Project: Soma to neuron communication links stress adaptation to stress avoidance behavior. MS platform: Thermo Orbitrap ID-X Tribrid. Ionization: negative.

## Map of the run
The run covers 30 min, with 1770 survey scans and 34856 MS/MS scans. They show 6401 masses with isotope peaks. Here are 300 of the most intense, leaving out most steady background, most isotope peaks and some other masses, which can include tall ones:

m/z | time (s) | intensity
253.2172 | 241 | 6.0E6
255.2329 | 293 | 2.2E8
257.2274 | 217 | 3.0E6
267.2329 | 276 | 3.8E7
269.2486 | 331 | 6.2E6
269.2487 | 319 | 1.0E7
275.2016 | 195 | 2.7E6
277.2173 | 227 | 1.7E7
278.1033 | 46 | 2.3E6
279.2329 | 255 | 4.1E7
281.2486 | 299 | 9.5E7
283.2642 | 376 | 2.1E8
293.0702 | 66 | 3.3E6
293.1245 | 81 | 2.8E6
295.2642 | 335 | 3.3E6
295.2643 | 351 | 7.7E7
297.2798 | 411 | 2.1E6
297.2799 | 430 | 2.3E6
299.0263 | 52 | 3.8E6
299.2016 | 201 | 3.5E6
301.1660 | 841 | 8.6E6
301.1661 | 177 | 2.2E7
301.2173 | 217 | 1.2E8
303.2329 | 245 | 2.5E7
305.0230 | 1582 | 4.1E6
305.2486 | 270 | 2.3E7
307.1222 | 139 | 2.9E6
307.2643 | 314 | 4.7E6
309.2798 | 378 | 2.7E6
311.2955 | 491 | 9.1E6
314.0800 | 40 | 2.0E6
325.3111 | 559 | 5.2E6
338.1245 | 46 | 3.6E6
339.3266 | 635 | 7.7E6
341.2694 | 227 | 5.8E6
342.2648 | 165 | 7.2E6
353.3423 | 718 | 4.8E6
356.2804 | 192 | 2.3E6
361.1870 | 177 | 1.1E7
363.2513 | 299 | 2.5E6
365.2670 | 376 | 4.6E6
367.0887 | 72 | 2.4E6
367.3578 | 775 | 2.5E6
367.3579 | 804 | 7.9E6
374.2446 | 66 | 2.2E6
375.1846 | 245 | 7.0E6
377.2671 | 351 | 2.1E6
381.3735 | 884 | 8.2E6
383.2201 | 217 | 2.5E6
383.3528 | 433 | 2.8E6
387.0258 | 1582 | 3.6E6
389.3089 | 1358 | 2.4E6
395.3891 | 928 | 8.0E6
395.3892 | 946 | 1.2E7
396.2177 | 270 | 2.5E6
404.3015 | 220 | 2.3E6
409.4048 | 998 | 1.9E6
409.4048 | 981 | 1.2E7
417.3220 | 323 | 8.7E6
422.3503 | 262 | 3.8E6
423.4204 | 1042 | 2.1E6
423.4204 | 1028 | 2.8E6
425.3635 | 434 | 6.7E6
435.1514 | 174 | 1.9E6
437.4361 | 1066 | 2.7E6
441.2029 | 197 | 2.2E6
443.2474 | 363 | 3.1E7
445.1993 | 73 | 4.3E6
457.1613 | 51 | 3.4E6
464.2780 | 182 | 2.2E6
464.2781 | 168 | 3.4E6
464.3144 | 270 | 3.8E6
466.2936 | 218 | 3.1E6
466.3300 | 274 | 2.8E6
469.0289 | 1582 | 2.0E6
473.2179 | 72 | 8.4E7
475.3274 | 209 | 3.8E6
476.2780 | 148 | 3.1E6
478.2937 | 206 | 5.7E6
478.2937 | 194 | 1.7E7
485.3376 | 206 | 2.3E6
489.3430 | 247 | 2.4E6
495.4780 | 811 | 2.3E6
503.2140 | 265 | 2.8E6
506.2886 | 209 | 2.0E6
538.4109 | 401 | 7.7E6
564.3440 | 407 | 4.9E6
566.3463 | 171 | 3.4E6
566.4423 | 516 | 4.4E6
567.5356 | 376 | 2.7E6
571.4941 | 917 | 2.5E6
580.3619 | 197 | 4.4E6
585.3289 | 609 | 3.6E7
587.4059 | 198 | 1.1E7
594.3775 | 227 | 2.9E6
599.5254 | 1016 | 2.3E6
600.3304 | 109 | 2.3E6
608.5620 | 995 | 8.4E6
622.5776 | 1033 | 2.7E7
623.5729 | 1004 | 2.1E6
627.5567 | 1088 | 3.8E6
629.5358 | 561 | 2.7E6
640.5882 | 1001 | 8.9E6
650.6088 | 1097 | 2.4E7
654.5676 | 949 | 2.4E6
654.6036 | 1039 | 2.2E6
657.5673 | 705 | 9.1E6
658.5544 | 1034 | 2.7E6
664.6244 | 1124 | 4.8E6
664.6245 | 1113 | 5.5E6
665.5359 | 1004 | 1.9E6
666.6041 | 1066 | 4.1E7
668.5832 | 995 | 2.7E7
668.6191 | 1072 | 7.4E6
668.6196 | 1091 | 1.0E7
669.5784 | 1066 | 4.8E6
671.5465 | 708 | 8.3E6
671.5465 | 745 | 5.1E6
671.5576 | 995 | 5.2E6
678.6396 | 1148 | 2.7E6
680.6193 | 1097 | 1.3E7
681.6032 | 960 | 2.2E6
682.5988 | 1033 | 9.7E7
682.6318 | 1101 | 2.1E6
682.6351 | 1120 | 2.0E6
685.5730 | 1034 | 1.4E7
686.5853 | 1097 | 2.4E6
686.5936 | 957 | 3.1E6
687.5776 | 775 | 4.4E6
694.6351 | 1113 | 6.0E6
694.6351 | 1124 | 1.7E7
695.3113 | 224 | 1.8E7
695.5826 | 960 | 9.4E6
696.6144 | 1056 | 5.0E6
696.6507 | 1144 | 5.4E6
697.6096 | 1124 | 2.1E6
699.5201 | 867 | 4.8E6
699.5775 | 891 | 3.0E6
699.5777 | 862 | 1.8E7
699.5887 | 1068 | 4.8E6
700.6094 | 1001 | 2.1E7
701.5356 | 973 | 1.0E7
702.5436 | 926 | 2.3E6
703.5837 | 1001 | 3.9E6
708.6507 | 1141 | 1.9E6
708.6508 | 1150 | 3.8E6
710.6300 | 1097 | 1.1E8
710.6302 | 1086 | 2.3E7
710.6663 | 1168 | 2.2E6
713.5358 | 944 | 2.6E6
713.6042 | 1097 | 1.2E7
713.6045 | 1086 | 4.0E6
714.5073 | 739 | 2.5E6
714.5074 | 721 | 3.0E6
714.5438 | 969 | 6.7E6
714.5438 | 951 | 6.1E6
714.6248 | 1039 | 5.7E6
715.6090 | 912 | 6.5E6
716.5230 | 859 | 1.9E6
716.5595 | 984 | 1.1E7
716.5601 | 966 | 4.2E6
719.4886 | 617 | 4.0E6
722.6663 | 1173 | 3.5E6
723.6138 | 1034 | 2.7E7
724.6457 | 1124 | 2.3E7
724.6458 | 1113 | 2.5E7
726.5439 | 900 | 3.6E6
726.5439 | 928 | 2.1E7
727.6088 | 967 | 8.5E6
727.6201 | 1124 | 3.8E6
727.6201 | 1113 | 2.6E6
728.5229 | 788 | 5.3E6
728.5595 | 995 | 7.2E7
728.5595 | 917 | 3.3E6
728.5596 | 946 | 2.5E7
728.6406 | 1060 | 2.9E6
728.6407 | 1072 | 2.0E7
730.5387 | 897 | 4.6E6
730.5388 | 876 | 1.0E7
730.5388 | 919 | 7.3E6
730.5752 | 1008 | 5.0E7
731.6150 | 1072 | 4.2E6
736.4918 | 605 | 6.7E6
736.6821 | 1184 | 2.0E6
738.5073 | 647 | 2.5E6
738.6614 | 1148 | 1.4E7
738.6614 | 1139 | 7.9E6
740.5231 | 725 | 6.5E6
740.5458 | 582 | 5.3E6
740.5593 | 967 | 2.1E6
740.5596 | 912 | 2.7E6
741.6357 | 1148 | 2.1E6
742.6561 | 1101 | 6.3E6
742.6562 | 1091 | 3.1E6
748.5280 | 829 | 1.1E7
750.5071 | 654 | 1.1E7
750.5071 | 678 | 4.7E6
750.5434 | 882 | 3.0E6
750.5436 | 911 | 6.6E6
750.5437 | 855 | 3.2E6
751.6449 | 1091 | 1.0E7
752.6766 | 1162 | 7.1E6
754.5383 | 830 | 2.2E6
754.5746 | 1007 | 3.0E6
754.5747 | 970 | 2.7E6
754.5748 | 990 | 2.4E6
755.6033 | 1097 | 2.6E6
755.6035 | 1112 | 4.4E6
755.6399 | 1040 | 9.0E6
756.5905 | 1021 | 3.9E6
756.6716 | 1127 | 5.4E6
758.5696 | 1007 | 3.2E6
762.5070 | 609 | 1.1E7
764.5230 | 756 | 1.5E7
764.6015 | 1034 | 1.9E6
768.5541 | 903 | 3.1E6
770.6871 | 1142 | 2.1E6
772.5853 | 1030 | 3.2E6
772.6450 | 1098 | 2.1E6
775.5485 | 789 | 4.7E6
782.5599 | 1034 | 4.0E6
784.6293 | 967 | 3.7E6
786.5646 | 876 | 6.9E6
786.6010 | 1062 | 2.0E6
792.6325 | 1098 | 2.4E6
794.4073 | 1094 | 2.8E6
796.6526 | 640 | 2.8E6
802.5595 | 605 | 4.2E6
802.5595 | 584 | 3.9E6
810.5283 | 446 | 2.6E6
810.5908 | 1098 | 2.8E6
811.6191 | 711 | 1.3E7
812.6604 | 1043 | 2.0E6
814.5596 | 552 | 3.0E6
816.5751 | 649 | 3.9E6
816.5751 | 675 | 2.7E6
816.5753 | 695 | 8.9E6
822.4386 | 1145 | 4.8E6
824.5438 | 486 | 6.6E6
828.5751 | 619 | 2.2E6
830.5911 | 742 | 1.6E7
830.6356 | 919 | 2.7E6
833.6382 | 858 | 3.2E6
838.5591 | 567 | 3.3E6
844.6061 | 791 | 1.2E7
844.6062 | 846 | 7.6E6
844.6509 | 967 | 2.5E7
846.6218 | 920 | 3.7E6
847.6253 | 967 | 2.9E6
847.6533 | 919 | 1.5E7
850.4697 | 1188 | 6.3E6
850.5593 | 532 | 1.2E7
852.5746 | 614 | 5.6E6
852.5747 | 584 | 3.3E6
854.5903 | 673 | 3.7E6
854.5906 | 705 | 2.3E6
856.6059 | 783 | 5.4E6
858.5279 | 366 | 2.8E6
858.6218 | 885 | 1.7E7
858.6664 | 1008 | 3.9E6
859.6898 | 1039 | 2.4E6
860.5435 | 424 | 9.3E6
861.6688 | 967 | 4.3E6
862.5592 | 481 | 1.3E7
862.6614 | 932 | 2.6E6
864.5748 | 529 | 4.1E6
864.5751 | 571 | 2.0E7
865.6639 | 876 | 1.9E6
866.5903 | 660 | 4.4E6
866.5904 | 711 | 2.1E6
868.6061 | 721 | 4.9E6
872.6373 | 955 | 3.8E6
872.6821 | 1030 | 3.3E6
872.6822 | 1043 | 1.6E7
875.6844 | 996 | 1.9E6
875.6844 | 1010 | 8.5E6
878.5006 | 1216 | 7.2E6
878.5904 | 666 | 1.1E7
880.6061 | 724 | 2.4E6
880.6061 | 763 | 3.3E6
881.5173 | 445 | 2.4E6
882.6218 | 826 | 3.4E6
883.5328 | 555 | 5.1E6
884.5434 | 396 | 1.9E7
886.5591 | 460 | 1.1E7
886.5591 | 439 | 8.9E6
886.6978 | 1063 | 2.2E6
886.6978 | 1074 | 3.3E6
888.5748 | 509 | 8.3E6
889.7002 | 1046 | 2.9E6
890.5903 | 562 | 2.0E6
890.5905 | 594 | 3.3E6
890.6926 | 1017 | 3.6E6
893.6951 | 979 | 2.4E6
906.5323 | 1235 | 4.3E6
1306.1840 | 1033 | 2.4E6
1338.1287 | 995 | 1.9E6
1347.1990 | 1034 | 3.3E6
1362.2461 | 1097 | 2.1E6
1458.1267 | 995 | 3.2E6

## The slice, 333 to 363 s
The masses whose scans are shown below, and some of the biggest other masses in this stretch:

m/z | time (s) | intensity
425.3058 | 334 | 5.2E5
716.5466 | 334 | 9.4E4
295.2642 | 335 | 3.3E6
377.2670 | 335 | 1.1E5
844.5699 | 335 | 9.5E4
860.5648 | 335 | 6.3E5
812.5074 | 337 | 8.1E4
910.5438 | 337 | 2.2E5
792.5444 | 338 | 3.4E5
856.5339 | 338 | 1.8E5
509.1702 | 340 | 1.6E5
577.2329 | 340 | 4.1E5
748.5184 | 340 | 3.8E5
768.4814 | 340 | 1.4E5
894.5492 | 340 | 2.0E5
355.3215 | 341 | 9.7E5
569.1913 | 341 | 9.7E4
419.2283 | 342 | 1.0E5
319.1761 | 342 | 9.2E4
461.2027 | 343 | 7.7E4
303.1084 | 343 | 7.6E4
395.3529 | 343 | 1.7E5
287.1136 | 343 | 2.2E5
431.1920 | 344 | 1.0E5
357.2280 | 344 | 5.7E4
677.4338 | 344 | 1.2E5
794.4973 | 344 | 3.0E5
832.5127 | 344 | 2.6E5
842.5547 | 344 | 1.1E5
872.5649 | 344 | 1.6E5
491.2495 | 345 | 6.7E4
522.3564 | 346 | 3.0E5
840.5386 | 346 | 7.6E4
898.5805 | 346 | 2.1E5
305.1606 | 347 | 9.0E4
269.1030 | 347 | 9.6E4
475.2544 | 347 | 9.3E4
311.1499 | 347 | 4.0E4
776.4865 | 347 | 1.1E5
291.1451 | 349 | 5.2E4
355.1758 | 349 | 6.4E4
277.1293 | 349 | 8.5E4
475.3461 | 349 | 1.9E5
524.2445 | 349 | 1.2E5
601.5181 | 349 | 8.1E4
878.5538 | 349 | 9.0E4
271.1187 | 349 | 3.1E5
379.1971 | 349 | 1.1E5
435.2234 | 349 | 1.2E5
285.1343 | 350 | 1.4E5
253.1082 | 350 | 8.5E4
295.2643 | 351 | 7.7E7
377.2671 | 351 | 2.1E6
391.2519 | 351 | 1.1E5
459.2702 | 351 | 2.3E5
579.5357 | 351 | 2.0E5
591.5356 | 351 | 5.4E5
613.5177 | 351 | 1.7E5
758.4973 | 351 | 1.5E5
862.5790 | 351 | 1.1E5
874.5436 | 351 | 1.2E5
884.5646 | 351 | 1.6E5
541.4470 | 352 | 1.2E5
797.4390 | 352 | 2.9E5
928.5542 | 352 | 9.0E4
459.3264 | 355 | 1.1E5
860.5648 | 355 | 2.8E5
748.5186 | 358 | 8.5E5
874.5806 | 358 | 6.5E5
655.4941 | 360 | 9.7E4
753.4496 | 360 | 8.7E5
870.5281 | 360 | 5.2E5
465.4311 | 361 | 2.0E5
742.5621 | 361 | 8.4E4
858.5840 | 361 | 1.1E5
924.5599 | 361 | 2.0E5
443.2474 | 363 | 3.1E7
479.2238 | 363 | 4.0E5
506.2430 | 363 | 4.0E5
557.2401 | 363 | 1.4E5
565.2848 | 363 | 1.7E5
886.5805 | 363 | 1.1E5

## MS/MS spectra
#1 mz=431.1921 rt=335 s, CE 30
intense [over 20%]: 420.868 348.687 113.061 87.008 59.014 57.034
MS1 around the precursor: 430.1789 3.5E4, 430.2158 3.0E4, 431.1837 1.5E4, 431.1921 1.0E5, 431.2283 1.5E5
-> The ion is C20H31O10-. (p = 0.95).
Peaks:
- 113.061 = C6H9O2-
- 87.008 = C3H3O3-
- 59.014 = C2H3O2-
- 57.034 = C3H5O-

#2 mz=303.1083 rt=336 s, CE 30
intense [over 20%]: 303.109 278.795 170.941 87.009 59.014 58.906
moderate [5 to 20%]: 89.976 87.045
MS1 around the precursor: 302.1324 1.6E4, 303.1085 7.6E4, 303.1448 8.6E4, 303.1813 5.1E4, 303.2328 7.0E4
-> Best ion formula, uncertain: C13H19O8-. (p = 0.70) The spectrum may be mixed.
Peaks:
- 303.109 = precursor
- 87.045 = C4H7O2-
- 87.009 = C3H3O3-
- 59.014 = C2H3O2-

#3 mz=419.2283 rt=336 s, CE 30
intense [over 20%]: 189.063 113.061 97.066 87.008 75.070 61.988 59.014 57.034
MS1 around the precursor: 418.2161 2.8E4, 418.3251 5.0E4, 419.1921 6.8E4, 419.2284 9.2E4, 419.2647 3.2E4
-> The ion is C20H35O9-. (p = 0.94).
Peaks:
- 113.061 = C6H9O2-
- 97.066 = C6H9O-
- 87.008 = C3H3O3-
- 59.014 = C2H3O2-
- 57.034 = C3H5O-

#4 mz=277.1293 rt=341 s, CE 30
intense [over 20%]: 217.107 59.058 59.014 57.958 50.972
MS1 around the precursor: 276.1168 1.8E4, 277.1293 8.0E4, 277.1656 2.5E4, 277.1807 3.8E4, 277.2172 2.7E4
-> Best ion formula, uncertain: C12H21O7-. A better scan would help confirm this. The spectrum may be mixed.

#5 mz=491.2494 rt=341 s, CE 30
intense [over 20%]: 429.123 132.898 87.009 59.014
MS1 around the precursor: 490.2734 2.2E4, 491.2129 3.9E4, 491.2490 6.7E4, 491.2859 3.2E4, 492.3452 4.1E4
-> Best ion formula, uncertain: C23H39O11-. This ion alone may not settle the call. (p = 0.77) The spectrum may be mixed.
Peaks:
- 87.009 = C3H3O3-
- 59.014 = C2H3O2-

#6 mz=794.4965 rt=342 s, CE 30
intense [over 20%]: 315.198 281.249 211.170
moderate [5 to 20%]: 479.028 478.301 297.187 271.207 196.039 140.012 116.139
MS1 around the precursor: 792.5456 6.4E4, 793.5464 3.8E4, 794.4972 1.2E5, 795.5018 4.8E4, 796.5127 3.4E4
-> Likely formula C43H74NO10P ([M-H]-, ion C43H73NO10P-). (p = 0.90). Class: Glycerophospholipids.
Peaks:
- 297.187 = C20H25O2-
- 281.249 = C18H33O2-
- 271.207 = C19H27O-
- 211.170 = C13H23O2-
- 196.039 = C5H11NO5P-
- 140.012 = C2H7NO4P-
Possible structures for C43H74NO10P [M-H]- (probability):
- 0.18 CCCCCCCCC=CCCCCCCCC(=O)OCC(COP(=O)(O)OCCN)OC(=O)CCCC=CCC1C=CC(=O)C1C=CC(O)CCCCC
- 0.05 CCCCCCCCC=CCCCCCCCC(=O)OC(COC(=O)CCCC=CCC1C=CC(=O)C1C=CC(O)CCCCC)COP(=O)(O)OCCN
- 0.77 not listed

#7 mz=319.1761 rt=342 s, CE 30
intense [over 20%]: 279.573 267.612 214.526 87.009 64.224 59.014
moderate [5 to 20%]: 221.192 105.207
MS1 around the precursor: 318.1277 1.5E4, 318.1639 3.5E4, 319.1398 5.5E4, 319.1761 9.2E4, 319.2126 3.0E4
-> The ion is C15H27O7-. (p = 0.98).
Peaks:
- 87.009 = C3H3O3-
- 59.014 = C2H3O2-

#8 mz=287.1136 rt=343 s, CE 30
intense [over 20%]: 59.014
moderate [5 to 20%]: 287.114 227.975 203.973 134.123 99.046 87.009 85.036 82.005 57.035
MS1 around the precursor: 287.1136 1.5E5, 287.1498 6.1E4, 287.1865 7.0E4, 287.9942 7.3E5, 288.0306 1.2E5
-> Best ion formula, uncertain: C13H19O7-. (p = 0.56).
Peaks:
- 287.114 = precursor
- 99.046 = C5H7O2-
- 87.009 = C3H3O3-
- 59.014 = C2H3O2-
- 57.035 = C3H5O-

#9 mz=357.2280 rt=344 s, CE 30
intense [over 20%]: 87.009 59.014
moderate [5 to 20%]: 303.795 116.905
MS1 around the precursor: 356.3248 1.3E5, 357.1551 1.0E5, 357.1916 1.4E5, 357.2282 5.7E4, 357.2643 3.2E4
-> Best ion formula, uncertain: C19H33O6-. (p = 0.88) The spectrum may be mixed.
Peaks:
- 87.009 = C3H3O3-
- 59.014 = C2H3O2-

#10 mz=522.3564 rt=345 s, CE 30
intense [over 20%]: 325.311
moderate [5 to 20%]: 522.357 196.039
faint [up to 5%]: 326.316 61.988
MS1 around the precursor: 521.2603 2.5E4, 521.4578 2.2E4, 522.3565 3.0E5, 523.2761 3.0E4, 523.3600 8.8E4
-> lysophosphatidylethanolamine; LPE 21:0; C26H54NO7P; [M-H]-. The spectrum gives chain length, not branching or attachment site.
Peaks:
- 522.357 = precursor
- 325.311 = C21H41O2-
- 196.039 = C5H11NO5P-

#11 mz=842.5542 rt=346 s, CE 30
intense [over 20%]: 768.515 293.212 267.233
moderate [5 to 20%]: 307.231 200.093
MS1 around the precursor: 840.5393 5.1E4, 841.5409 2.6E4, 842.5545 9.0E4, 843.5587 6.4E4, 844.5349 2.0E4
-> The ion is C45H81NO11P-. (p = 0.91). Class: Glycerophospholipids.
Peaks:
- 307.231 = C22H29N-•
- 293.212 = C18H29O3-
- 267.233 = C17H31O2-
- 200.093 = C9H14NO4-

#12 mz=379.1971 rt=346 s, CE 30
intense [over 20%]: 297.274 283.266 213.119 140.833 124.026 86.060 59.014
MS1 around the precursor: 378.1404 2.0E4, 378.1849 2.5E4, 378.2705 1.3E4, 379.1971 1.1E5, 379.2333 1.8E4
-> Best ion formula, uncertain: C17H31O9-. This ion alone may not settle the call. Much of the strong signal is not assigned to this ion.

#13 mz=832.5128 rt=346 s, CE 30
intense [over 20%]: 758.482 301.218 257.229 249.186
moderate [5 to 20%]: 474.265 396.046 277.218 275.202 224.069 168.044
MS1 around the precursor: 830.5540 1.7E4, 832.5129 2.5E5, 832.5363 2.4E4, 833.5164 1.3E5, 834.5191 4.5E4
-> Likely formula C44H72NO8P ([M+CH3COO]-, ion C46H75NO10P-). (p = 0.98). Class: Glycerophospholipids.
Peaks:
- 301.218 = C20H29O2-
- 275.202 = C18H27O2-
- 249.186 = C16H25O2-
- 224.069 = C7H15NO5P-

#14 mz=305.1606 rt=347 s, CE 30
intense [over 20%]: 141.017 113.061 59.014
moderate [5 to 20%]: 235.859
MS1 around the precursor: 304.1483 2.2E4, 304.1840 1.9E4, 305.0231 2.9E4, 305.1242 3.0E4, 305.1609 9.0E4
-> The ion is C14H25O7-. This ion alone may not settle the call. (p = 0.93).
Peaks:
- 113.061 = C6H9O2-
- 59.014 = C2H3O2-

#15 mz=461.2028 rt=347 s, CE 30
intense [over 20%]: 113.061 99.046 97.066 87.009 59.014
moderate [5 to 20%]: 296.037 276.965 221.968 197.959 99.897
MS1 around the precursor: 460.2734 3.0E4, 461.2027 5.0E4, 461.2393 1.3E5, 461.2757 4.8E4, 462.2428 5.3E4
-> The ion is C21H33O11-. (p = 0.99).
Peaks:
- 113.061 = C6H9O2-
- 99.046 = C5H7O2-
- 97.066 = C6H9O-
- 87.009 = C3H3O3-
- 59.014 = C2H3O2-

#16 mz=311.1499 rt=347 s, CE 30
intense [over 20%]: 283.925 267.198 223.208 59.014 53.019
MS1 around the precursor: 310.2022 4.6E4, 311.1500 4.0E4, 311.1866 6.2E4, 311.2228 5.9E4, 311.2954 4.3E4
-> Best ion formula, uncertain: C16H23O6-. This ion alone may not settle the call. The spectrum may be mixed.

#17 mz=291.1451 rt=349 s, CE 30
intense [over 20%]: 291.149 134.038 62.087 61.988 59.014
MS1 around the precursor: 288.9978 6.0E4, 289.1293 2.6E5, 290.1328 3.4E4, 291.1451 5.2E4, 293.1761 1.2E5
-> The ion is C13H23O7-. This ion alone may not settle the call. (p = 0.93).
Peaks:
- 134.038 = C8H6O2-•
- 59.014 = C2H3O2-

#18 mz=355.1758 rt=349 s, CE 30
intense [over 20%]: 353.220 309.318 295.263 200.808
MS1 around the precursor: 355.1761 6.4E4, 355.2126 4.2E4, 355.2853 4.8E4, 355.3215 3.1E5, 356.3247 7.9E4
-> Best ion formula, uncertain: C18H27O7-. A better scan would help confirm this. The spectrum may be mixed.

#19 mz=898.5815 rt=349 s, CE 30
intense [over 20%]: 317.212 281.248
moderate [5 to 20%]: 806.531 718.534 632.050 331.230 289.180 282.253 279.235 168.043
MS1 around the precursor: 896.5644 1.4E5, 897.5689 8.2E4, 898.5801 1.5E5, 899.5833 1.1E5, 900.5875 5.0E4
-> Tentatively the lipid PC 38:5;O2 (C46H82NO10P, [M+CH3COO]-). (p = 0.52).
Peaks:
- 806.531 = C42H79O12P-•
- 718.534 = C46H73NO3P-
- 317.212 = C20H29O3-
- 281.248 = C18H33O2-
- 168.043 = C4H11NO4P-

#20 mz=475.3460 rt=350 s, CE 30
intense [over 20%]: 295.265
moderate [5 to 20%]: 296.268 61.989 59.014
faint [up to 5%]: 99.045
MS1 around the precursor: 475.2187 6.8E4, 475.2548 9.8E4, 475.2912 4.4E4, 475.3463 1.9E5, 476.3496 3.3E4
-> Candidate ion formulas, none certain: C26H51O5S- 0.29. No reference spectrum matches. The spectrum may be mixed.

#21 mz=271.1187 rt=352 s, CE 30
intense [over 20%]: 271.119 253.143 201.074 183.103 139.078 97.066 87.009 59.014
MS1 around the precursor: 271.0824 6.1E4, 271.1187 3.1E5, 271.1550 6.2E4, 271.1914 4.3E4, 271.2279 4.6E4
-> Best ion formula, uncertain: C13H19O6-. A better scan would help confirm this. (p = 0.84).
Peaks:
- 271.119 = precursor
- 183.103 = C10H15O3- loss of C3H4O3
- 97.066 = C6H9O-
- 87.009 = C3H3O3-
- 59.014 = C2H3O2-

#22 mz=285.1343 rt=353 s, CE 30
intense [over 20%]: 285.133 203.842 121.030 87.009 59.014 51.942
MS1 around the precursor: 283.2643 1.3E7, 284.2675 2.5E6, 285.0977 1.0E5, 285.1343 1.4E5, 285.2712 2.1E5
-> Best ion formula, uncertain: C14H21O6-. (p = 0.89) The spectrum may be mixed.
Peaks:
- 285.133 = precursor
- 121.030 = C7H5O2-
- 87.009 = C3H3O3-
- 59.014 = C2H3O2-

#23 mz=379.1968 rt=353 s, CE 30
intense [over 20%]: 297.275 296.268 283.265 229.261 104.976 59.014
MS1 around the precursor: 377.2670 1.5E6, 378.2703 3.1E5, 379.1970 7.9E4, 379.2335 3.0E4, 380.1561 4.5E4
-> Best ion formula, uncertain: C17H31O9-. This ion alone may not settle the call. Much of the strong signal is not assigned to this ion.

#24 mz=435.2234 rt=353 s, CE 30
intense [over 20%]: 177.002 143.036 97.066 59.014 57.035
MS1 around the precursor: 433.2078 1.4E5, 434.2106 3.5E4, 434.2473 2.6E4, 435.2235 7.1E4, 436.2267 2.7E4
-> Best ion formula, uncertain: C20H35O10-. A better scan would help confirm this. (p = 0.88).
Peaks:
- 143.036 = C6H7O4-
- 97.066 = C6H9O-
- 59.014 = C2H3O2-
- 57.035 = C3H5O-

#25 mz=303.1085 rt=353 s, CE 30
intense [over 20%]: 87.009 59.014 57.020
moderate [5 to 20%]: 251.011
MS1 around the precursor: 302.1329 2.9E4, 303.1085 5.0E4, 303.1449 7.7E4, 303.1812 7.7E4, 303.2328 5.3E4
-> Best ion formula, uncertain: C13H19O8-. (p = 0.75) The spectrum may be mixed.
Peaks:
- 87.009 = C3H3O3-
- 59.014 = C2H3O2-

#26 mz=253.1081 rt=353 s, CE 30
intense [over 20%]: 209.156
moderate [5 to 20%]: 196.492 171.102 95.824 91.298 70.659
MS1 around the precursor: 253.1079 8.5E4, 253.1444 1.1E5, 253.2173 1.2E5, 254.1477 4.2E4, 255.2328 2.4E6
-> Best ion formula, uncertain: C13H17O5-. This ion alone may not settle the call. The spectrum may be mixed.

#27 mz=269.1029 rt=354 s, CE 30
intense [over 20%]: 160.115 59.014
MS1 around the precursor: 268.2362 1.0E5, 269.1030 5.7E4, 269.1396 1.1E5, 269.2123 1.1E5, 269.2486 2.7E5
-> Best ion formula, uncertain: C13H17O6-. This ion alone may not settle the call. (p = 0.76) The spectrum may be mixed.
Peaks:
- 59.014 = C2H3O2-

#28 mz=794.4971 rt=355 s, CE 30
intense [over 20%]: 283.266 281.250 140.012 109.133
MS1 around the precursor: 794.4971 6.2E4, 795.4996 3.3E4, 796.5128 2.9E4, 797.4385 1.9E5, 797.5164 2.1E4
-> Likely formula C43H74NO10P ([M-H]-, ion C43H73NO10P-).

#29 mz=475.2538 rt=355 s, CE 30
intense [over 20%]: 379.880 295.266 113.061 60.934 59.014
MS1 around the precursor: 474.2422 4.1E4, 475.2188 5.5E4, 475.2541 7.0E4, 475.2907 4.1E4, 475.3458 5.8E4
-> The ion is C23H39O10-. A better scan would help confirm this. The spectrum may be mixed.

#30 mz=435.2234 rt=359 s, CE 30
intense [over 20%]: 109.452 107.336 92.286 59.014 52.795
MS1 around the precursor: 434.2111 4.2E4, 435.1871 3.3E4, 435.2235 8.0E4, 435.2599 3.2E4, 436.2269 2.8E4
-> The ion is C20H35O10-. This ion alone may not settle the call. Much of the strong signal is not assigned to this ion.

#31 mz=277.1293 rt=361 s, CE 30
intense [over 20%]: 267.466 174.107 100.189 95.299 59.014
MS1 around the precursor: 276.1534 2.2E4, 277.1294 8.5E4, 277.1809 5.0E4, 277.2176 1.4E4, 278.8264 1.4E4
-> Best ion formula, uncertain: C12H21O7-. A better scan would help confirm this. Much of the strong signal is not assigned to this ion.

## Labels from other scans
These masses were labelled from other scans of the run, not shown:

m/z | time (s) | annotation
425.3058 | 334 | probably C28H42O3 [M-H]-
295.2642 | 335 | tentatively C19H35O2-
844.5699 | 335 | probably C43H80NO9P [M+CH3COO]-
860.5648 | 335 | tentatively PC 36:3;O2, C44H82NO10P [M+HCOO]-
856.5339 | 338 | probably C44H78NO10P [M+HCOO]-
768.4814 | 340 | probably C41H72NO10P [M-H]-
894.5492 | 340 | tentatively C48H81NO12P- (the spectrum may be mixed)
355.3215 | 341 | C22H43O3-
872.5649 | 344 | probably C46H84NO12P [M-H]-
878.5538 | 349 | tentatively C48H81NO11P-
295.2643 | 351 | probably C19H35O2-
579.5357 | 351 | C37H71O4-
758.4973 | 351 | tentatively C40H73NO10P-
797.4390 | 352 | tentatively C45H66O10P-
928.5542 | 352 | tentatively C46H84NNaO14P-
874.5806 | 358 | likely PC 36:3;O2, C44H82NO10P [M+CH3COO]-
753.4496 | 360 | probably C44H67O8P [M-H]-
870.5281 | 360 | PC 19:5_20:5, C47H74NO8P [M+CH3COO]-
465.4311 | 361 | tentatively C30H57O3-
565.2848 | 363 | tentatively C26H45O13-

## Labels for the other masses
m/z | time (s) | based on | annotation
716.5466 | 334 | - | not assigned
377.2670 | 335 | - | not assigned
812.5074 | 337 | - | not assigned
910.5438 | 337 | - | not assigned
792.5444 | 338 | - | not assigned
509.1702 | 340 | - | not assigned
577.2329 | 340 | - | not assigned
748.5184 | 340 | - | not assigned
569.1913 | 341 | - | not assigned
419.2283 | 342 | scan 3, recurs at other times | C20H35O9- (perhaps background, or a peak's tail)
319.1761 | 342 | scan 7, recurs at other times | C15H27O7- (perhaps background, or a peak's tail)
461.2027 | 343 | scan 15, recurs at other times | C21H33O11- (perhaps background, or a peak's tail)
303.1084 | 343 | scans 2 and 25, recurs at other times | tentatively C13H19O8- (the spectrum may be mixed) (perhaps background, or a peak's tail)
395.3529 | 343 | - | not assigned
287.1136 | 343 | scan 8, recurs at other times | tentatively C13H19O7- (perhaps background, or a peak's tail)
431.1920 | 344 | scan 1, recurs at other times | C20H31O10- (perhaps background, or a peak's tail)
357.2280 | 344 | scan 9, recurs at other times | tentatively C19H33O6- (the spectrum may be mixed) (perhaps background, or a peak's tail)
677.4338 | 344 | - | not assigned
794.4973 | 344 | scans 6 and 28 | probably C43H74NO10P [M-H]-
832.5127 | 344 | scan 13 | probably C44H72NO8P [M+CH3COO]-
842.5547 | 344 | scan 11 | C45H81NO11P-
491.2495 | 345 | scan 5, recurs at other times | tentatively C23H39O11- (the spectrum may be mixed) (perhaps background, or a peak's tail)
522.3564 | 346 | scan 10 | LPE 21:0, C26H54NO7P [M-H]-
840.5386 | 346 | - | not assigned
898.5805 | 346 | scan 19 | tentatively PC 38:5;O2, C46H82NO10P [M+CH3COO]-
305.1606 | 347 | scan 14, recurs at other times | probably C14H25O7- (perhaps background, or a peak's tail)
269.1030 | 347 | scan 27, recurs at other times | tentatively C13H17O6- (the spectrum may be mixed) (perhaps background, or a peak's tail)
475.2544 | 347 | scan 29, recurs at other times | probably C23H39O10- (the spectrum may be mixed) (perhaps background, or a peak's tail)
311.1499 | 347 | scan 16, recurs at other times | tentatively C16H23O6- (the spectrum may be mixed) (perhaps background, or a peak's tail)
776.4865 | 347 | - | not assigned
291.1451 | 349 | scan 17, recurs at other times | probably C13H23O7- (perhaps background, or a peak's tail)
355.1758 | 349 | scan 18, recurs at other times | tentatively C18H27O7- (the spectrum may be mixed) (perhaps background, or a peak's tail)
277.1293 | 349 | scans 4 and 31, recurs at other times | tentatively C12H21O7- (the spectrum may be mixed) (perhaps background, or a peak's tail)
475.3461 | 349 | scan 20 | not assigned
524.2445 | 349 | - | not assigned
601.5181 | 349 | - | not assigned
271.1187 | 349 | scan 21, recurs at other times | tentatively C13H19O6- (perhaps background, or a peak's tail)
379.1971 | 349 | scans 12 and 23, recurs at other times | tentatively C17H31O9- (the spectrum may be mixed) (perhaps background, or a peak's tail)
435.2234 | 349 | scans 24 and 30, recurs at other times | tentatively C20H35O10- (perhaps background, or a peak's tail)
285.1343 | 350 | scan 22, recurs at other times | tentatively C14H21O6- (the spectrum may be mixed) (perhaps background, or a peak's tail)
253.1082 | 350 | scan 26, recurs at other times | tentatively C13H17O5- (the spectrum may be mixed) (perhaps background, or a peak's tail)
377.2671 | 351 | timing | probably [M-H+CH3COONa]- of the molecule that gives 295.2643 (C19H36O2)
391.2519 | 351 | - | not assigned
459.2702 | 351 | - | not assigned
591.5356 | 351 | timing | probably [2M-H]- of the molecule that gives 295.2643 (C19H36O2)
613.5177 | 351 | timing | probably [2M+Na-2H]- of the molecule that gives 295.2643 (C19H36O2)
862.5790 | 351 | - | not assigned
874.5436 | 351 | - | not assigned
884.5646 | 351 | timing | probably [M+HCOO]- of the molecule that gives 898.5805 (tentatively PC 38:5;O2)
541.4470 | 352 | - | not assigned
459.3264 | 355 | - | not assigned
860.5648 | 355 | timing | probably [M+HCOO]- of the molecule that gives 874.5806 (likely PC 36:3;O2)
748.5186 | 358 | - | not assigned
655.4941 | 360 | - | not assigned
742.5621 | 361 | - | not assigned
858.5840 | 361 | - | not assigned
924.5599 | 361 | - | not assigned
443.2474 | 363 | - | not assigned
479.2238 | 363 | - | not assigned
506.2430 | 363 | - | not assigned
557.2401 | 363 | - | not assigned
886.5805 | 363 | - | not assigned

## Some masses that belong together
- At 346 s, 2 masses probably come from one molecule, tentatively PC 38:5;O2 (C46H82NO10P): 898.5805 [M+CH3COO]- and 884.5646 [M+HCOO]-.
- At 351 s, 4 masses probably come from one molecule, C19H36O2: 295.2643 [M-H]-, 377.2671 [M-H+CH3COONa]-, 591.5356 [2M-H]- and 613.5177 [2M+Na-2H]-.
- At 358 s, 2 masses probably come from one molecule, likely PC 36:3;O2 (C44H82NO10P): 874.5806 [M+CH3COO]- and 860.5648 [M+HCOO]-.